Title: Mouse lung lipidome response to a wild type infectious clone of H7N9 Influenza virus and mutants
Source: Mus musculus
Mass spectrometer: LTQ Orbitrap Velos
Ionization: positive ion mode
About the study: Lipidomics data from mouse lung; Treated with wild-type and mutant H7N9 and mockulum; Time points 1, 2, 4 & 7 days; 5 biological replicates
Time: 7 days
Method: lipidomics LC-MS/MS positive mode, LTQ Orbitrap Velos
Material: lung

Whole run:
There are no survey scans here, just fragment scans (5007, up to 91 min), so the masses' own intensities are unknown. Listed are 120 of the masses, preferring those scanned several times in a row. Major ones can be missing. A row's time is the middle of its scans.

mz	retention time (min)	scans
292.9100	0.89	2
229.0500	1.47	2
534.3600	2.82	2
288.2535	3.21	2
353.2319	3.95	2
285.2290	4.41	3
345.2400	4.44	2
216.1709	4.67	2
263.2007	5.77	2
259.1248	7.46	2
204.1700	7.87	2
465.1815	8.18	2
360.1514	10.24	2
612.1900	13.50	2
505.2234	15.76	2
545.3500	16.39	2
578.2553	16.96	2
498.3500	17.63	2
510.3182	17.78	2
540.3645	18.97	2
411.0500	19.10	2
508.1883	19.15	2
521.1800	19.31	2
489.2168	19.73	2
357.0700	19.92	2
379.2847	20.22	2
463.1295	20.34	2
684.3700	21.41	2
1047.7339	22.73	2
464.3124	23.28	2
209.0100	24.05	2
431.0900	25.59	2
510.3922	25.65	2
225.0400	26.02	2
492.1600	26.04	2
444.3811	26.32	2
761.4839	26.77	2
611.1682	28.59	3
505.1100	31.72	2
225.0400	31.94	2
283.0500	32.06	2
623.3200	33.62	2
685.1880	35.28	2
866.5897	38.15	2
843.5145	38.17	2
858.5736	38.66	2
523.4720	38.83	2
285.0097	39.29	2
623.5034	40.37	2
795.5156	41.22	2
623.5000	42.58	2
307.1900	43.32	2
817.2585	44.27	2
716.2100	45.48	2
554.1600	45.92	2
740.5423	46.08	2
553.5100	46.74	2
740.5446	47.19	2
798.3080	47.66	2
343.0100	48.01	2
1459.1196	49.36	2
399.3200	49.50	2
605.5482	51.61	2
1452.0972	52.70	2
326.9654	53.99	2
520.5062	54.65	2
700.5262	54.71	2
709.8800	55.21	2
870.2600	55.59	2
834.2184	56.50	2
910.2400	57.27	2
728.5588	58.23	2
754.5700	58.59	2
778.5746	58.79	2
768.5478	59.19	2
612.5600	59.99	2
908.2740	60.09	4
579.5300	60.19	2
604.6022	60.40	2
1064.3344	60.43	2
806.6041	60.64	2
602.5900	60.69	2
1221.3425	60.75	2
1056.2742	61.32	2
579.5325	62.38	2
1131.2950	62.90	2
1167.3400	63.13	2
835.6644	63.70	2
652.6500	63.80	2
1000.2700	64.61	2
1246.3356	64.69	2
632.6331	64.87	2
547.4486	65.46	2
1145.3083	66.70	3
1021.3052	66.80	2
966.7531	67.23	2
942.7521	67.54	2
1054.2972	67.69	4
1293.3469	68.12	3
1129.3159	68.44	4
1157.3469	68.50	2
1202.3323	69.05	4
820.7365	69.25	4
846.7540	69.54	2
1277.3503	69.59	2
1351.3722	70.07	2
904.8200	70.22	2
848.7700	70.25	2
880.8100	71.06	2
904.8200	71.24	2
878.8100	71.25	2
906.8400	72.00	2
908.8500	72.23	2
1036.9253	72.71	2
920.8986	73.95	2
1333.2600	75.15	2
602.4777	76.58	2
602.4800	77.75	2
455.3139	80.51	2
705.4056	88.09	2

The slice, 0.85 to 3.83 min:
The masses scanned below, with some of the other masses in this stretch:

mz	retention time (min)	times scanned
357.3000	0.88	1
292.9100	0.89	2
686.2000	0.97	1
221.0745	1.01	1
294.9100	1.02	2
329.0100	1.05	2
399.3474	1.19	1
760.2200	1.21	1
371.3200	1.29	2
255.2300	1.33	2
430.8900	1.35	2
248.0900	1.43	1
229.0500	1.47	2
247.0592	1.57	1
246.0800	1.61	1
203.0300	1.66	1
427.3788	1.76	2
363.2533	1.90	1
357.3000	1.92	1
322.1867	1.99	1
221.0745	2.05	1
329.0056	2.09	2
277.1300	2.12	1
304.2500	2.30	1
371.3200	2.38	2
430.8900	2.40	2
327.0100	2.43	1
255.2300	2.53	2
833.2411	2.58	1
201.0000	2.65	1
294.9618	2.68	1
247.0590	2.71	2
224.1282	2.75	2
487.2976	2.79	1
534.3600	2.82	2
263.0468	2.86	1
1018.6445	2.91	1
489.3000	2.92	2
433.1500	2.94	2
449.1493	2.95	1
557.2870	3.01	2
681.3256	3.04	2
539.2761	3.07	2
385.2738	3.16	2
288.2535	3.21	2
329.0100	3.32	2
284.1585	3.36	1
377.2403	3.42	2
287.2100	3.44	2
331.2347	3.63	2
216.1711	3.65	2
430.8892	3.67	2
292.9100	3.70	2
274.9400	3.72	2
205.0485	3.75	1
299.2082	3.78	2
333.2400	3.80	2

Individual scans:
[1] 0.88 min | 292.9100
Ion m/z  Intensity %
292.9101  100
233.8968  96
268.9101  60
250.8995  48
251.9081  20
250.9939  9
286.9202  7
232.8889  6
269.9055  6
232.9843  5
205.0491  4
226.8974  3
Reads as inorganic or metal-containing ion.

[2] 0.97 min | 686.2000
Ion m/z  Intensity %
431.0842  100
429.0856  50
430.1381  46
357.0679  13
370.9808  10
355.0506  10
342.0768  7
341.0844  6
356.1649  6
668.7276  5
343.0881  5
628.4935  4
Ranked ion formulas (unconfirmed): C38H33NNaO10+, score 0.13.

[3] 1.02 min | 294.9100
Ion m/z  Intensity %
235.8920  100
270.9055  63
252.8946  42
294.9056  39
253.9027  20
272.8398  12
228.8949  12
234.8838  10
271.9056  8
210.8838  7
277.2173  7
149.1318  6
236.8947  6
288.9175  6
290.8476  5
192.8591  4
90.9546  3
Reads as inorganic or metal-containing ion.

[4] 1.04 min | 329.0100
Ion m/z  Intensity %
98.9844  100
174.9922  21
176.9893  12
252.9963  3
Reads as inorganic or metal-containing ion. This scan alone may not settle the call.

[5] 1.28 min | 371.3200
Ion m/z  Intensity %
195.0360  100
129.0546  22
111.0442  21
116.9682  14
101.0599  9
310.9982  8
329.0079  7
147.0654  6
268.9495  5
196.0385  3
Low-mass fragments fit 111.0442 C6H7O2+, 101.0599 C5H9O2+.

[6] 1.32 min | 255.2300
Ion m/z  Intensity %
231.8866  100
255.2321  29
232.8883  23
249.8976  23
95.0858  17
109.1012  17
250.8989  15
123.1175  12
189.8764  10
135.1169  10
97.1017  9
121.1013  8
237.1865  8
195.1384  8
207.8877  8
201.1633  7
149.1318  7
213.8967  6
Low-mass fragments fit 109.1012 C8H13+.

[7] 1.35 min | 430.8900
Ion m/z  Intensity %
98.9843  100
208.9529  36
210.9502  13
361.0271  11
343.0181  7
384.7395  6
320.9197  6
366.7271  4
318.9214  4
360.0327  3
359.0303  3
Reads as inorganic or metal-containing ion.

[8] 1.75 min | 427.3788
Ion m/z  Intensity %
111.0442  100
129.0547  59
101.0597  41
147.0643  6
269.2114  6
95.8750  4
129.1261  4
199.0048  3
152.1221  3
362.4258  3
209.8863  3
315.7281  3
C26H51O4+; most likely C26H50O4 as [M+H]+. No structure assigned. Class: Fatty Acyls.
Annotated peaks: m/z 101.0597 C5H9O2+; m/z 111.0442 C6H7O2+; m/z 129.0547 C6H9O3+; m/z 269.2114 C16H29O3+
Structure candidates for C26H50O4 [M+H]+, most likely first: bis(8-methylnonyl) hexanedioate, CC(C)CCCCCCCOC(=O)CCCCC(=O)OCCCCCCCC(C)C: 0.21; didecyl hexanedioate, CCCCCCCCCCOC(=O)CCCCC(=O)OCCCCCCCCCC: 0.08; bis(5-methyl-2-propan-2-ylhexyl) hexanedioate, CC(C)CCC(COC(=O)CCCCC(=O)OCC(CCC(C)C)C(C)C)C(C)C: 0.03; other: 0.68

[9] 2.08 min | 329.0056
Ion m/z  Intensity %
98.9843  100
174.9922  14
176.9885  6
Best ion formula, uncertain: C9H19Cl3O4P+. The selected precursor is its M+2 isotope peak.

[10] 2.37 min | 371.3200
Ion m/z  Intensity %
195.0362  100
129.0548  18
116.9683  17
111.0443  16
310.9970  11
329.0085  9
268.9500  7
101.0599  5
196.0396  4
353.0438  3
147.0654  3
Low-mass fragments fit 129.0548 C6H9O3+, 111.0443 C6H7O2+, 101.0599 C5H9O2+.

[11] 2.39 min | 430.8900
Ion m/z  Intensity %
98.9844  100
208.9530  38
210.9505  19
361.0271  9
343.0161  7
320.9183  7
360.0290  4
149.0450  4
Reads as inorganic or metal-containing ion.

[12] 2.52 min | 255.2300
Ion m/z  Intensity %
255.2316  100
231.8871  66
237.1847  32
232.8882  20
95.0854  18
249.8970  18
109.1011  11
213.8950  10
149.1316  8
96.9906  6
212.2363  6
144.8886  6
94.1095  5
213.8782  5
Low-mass fragments fit 109.1011 C8H13+, 95.0854 C7H11+.

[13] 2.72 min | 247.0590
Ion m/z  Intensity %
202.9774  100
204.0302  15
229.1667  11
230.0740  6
Best ion formula, uncertain: C6H16O8P+. This scan alone may not settle the call. Much of the strong signal is not assigned to this ion.

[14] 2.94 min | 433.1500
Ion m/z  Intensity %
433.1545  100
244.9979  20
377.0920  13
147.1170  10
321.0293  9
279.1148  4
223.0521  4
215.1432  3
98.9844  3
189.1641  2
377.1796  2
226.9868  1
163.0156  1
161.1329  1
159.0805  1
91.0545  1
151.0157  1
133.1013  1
Low-mass fragments fit 161.1329 C12H17+, 147.1170 C11H15+.

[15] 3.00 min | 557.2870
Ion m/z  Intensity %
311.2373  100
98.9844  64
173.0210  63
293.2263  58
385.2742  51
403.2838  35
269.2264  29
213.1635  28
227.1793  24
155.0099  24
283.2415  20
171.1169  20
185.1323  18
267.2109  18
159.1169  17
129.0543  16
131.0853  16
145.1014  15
Likely the lipid LPG 22:6 (C28H45O9P, [M+H]+).
Annotated peaks: m/z 98.9844 H4O4P+; m/z 129.0543 C6H9O3+; m/z 131.0853 C10H11+; m/z 145.1014 C11H13+; m/z 155.0099 C3H8O5P+; m/z 159.1169 C12H15+; m/z 171.1169 C13H15+; m/z 173.0210 C3H10O6P+; m/z 185.1323 C14H17+; m/z 213.1635 C16H21+; m/z 227.1793 C17H23+; m/z 267.2109 C20H27+; m/z 269.2264 C20H29+; m/z 283.2415 C21H31+; m/z 293.2263 C22H29+; m/z 311.2373 C22H31O+; m/z 385.2742 C25H37O3+; m/z 403.2838 C25H39O4+

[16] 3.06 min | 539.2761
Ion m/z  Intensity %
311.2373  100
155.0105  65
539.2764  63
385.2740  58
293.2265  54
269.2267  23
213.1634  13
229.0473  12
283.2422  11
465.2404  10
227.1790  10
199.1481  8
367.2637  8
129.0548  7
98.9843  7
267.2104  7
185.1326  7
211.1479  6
Comes out with scan 15, and together they fit one molecule, C28H45O9P, as [M+H]+ there and [M+H-H2O]+ here. The ion is then C28H44O8P+.
Annotated peaks: m/z 98.9843 H4O4P+; m/z 129.0548 C6H9O3+; m/z 155.0105 C3H8O5P+; m/z 185.1326 C14H17+; m/z 199.1481 C15H19+; m/z 211.1479 C16H19+; m/z 213.1634 C16H21+; m/z 227.1790 C17H23+; m/z 229.0473 C6H14O7P+; m/z 267.2104 C20H27+; m/z 269.2267 C20H29+; m/z 283.2422 C21H31+; m/z 293.2265 C22H29+; m/z 311.2373 C22H31O+; m/z 367.2637 C25H35O2+; m/z 385.2740 C25H37O3+; m/z 465.2404 C25H38O6P+; m/z 539.2764 C28H44O8P+ (precursor)

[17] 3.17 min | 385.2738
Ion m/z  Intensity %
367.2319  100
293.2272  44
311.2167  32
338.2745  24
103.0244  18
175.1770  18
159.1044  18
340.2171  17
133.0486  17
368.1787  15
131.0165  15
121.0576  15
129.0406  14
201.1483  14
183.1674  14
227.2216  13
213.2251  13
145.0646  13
Best ion formula, uncertain: C25H37O3+. Much of the strong signal is not assigned to this ion.

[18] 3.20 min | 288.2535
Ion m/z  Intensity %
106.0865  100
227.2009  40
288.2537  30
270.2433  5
[M+H]+ of C16H33NO3; probably Lauryl diethanolamide, CCCCCCCCCCCC(=O)N(CCO)CCO or a near isomer. Class: Fatty Acyls.
Annotated peaks: m/z 106.0865 C4H12NO2+; m/z 227.2009 C14H27O2+; m/z 270.2433 C16H32NO2+; m/z 288.2537 C16H34NO3+ (precursor)
Structure candidates for C16H33NO3 [M+H]+, most likely first: Lauryl diethanolamide, CCCCCCCCCCCC(=O)N(CCO)CCO: 0.43; other: 0.57

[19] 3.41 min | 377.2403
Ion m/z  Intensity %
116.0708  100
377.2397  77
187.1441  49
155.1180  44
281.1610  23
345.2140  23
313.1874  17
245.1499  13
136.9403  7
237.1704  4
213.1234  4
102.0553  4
[M+H]+ of C16H32N4O6; best candidate, uncertain: COC(=O)NCCCNCCCCN(CCCNC(=O)OC)C(=O)OC.
Annotated peaks: m/z 116.0708 C5H10NO2+; m/z 155.1180 C8H15N2O+; m/z 187.1441 C9H19N2O2+; m/z 213.1234 C10H17N2O3+; m/z 237.1704 C11H25O5+; m/z 245.1499 C11H21N2O4+; m/z 281.1610 C13H21N4O3+; m/z 313.1874 C14H25N4O4+; m/z 345.2140 C15H29N4O5+; m/z 377.2397 C16H33N4O6+ (precursor)
Structure candidates for C16H32N4O6 [M+H]+, most likely first: COC(=O)NCCCNCCCCN(CCCNC(=O)OC)C(=O)OC: 0.69; other: 0.31

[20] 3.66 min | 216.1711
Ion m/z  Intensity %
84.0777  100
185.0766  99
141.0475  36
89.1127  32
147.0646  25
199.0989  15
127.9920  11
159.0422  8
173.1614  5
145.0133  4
The ion is C10H22N3O2+. This scan alone may not settle the call. Much of the strong signal is not assigned to this ion.

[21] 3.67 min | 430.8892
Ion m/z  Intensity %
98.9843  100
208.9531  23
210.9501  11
Reads as inorganic or metal-containing ion.

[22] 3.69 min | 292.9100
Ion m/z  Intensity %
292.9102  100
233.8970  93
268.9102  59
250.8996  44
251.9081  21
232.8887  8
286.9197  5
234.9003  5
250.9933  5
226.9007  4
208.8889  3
Reads as inorganic or metal-containing ion.

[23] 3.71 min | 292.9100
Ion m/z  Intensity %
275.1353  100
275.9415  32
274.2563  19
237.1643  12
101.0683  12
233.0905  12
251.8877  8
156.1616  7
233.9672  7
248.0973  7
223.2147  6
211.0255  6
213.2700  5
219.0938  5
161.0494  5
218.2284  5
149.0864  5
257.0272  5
Reads as inorganic or metal-containing ion. This scan alone may not settle the call.

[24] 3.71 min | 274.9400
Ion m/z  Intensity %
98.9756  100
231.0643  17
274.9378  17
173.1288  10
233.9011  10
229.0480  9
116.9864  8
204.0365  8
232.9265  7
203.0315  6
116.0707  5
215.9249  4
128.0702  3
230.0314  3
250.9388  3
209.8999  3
Reads as inorganic or metal-containing ion.

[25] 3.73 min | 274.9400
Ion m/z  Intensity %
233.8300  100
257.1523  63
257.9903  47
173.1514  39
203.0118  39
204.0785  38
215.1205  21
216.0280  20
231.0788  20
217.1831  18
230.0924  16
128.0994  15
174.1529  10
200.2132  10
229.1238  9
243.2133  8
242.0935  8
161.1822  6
Reads as inorganic or metal-containing ion. This scan alone may not settle the call.

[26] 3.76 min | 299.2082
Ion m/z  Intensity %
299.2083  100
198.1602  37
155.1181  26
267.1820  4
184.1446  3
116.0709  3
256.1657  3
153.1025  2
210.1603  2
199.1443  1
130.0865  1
Ranked ion formulas (unconfirmed): C14H27N4O3+, score 0.80. Top candidate: [M+H]+ of C14H26N4O3. Assuming C14H27N4O3+: fragment formulas: 267.1820 C13H23N4O2+, 256.1657 C12H22N3O3+, 210.1603 C11H20N3O+, 198.1602 C10H20N3O+, 184.1446 C9H18N3O+, 155.1181 C8H15N2O+, 153.1025 C8H13N2O+, 116.0709 C5H10NO2+.

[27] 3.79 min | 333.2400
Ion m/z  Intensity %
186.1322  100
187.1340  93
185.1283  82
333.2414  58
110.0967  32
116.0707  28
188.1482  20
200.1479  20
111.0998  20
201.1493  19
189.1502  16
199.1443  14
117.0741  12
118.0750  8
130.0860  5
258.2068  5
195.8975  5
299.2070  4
Low-mass fragments fit 116.0707 C5H10NO2+, 110.0967 C7H12N+.

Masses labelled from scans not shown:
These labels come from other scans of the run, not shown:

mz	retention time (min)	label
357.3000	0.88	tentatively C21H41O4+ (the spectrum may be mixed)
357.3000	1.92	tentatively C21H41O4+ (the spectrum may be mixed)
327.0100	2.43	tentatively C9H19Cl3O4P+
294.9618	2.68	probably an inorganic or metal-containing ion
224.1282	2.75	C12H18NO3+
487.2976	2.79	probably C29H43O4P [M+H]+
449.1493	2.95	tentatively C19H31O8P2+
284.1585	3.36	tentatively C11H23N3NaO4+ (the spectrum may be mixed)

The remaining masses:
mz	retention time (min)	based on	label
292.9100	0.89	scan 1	probably an inorganic or metal-containing ion
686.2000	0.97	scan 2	not assigned
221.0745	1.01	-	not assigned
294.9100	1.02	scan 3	probably an inorganic or metal-containing ion
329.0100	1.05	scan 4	probably an inorganic or metal-containing ion
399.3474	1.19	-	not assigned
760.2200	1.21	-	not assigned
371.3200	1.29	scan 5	not assigned
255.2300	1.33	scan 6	not assigned
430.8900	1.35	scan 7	probably an inorganic or metal-containing ion
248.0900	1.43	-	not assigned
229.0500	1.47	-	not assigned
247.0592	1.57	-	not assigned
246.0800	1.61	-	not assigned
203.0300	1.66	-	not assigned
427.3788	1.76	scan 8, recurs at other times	probably C26H50O4 [M+H]+ (perhaps background, or a peak's tail)
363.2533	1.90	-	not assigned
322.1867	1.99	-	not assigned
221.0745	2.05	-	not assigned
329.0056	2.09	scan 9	perhaps an isotope peak of C9H19Cl3O4P+
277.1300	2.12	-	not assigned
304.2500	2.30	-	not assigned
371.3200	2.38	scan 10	not assigned
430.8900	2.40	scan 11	probably an inorganic or metal-containing ion
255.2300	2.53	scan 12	not assigned
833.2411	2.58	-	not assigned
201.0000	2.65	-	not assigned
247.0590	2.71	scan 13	tentatively C6H16O8P+ (the spectrum may be mixed)
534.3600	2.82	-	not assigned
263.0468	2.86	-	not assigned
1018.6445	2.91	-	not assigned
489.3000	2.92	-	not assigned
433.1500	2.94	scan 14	not assigned
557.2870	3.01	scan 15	likely LPG 22:6, C28H45O9P [M+H]+
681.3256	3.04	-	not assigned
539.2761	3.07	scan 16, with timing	probably [M+H-H2O]+ of the molecule that gives 557.2870 (likely LPG 22:6)
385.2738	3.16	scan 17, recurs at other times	tentatively C25H37O3+ (the spectrum may be mixed) (perhaps background, or a peak's tail)
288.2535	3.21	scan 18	likely Lauryl diethanolamide or an isomer, C16H33NO3 [M+H]+, usually a lab contaminant
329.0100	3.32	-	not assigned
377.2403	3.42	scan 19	tentatively COC(=O)NCCCNCCCCN(CCCNC(=O)OC)C(=O)OC, C16H32N4O6 [M+H]+
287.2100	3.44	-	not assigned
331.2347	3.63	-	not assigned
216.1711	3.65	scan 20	probably C10H22N3O2+ (the spectrum may be mixed)
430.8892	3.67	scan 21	probably an inorganic or metal-containing ion
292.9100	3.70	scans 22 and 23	probably an inorganic or metal-containing ion
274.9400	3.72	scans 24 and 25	probably an inorganic or metal-containing ion
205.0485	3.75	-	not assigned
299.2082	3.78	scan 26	not assigned
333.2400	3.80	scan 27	not assigned

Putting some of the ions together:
- At 3.01 min, 2 masses probably come from one molecule, likely LPG 22:6 (C28H45O9P): 557.2870 [M+H]+ and 539.2761 [M+H-H2O]+.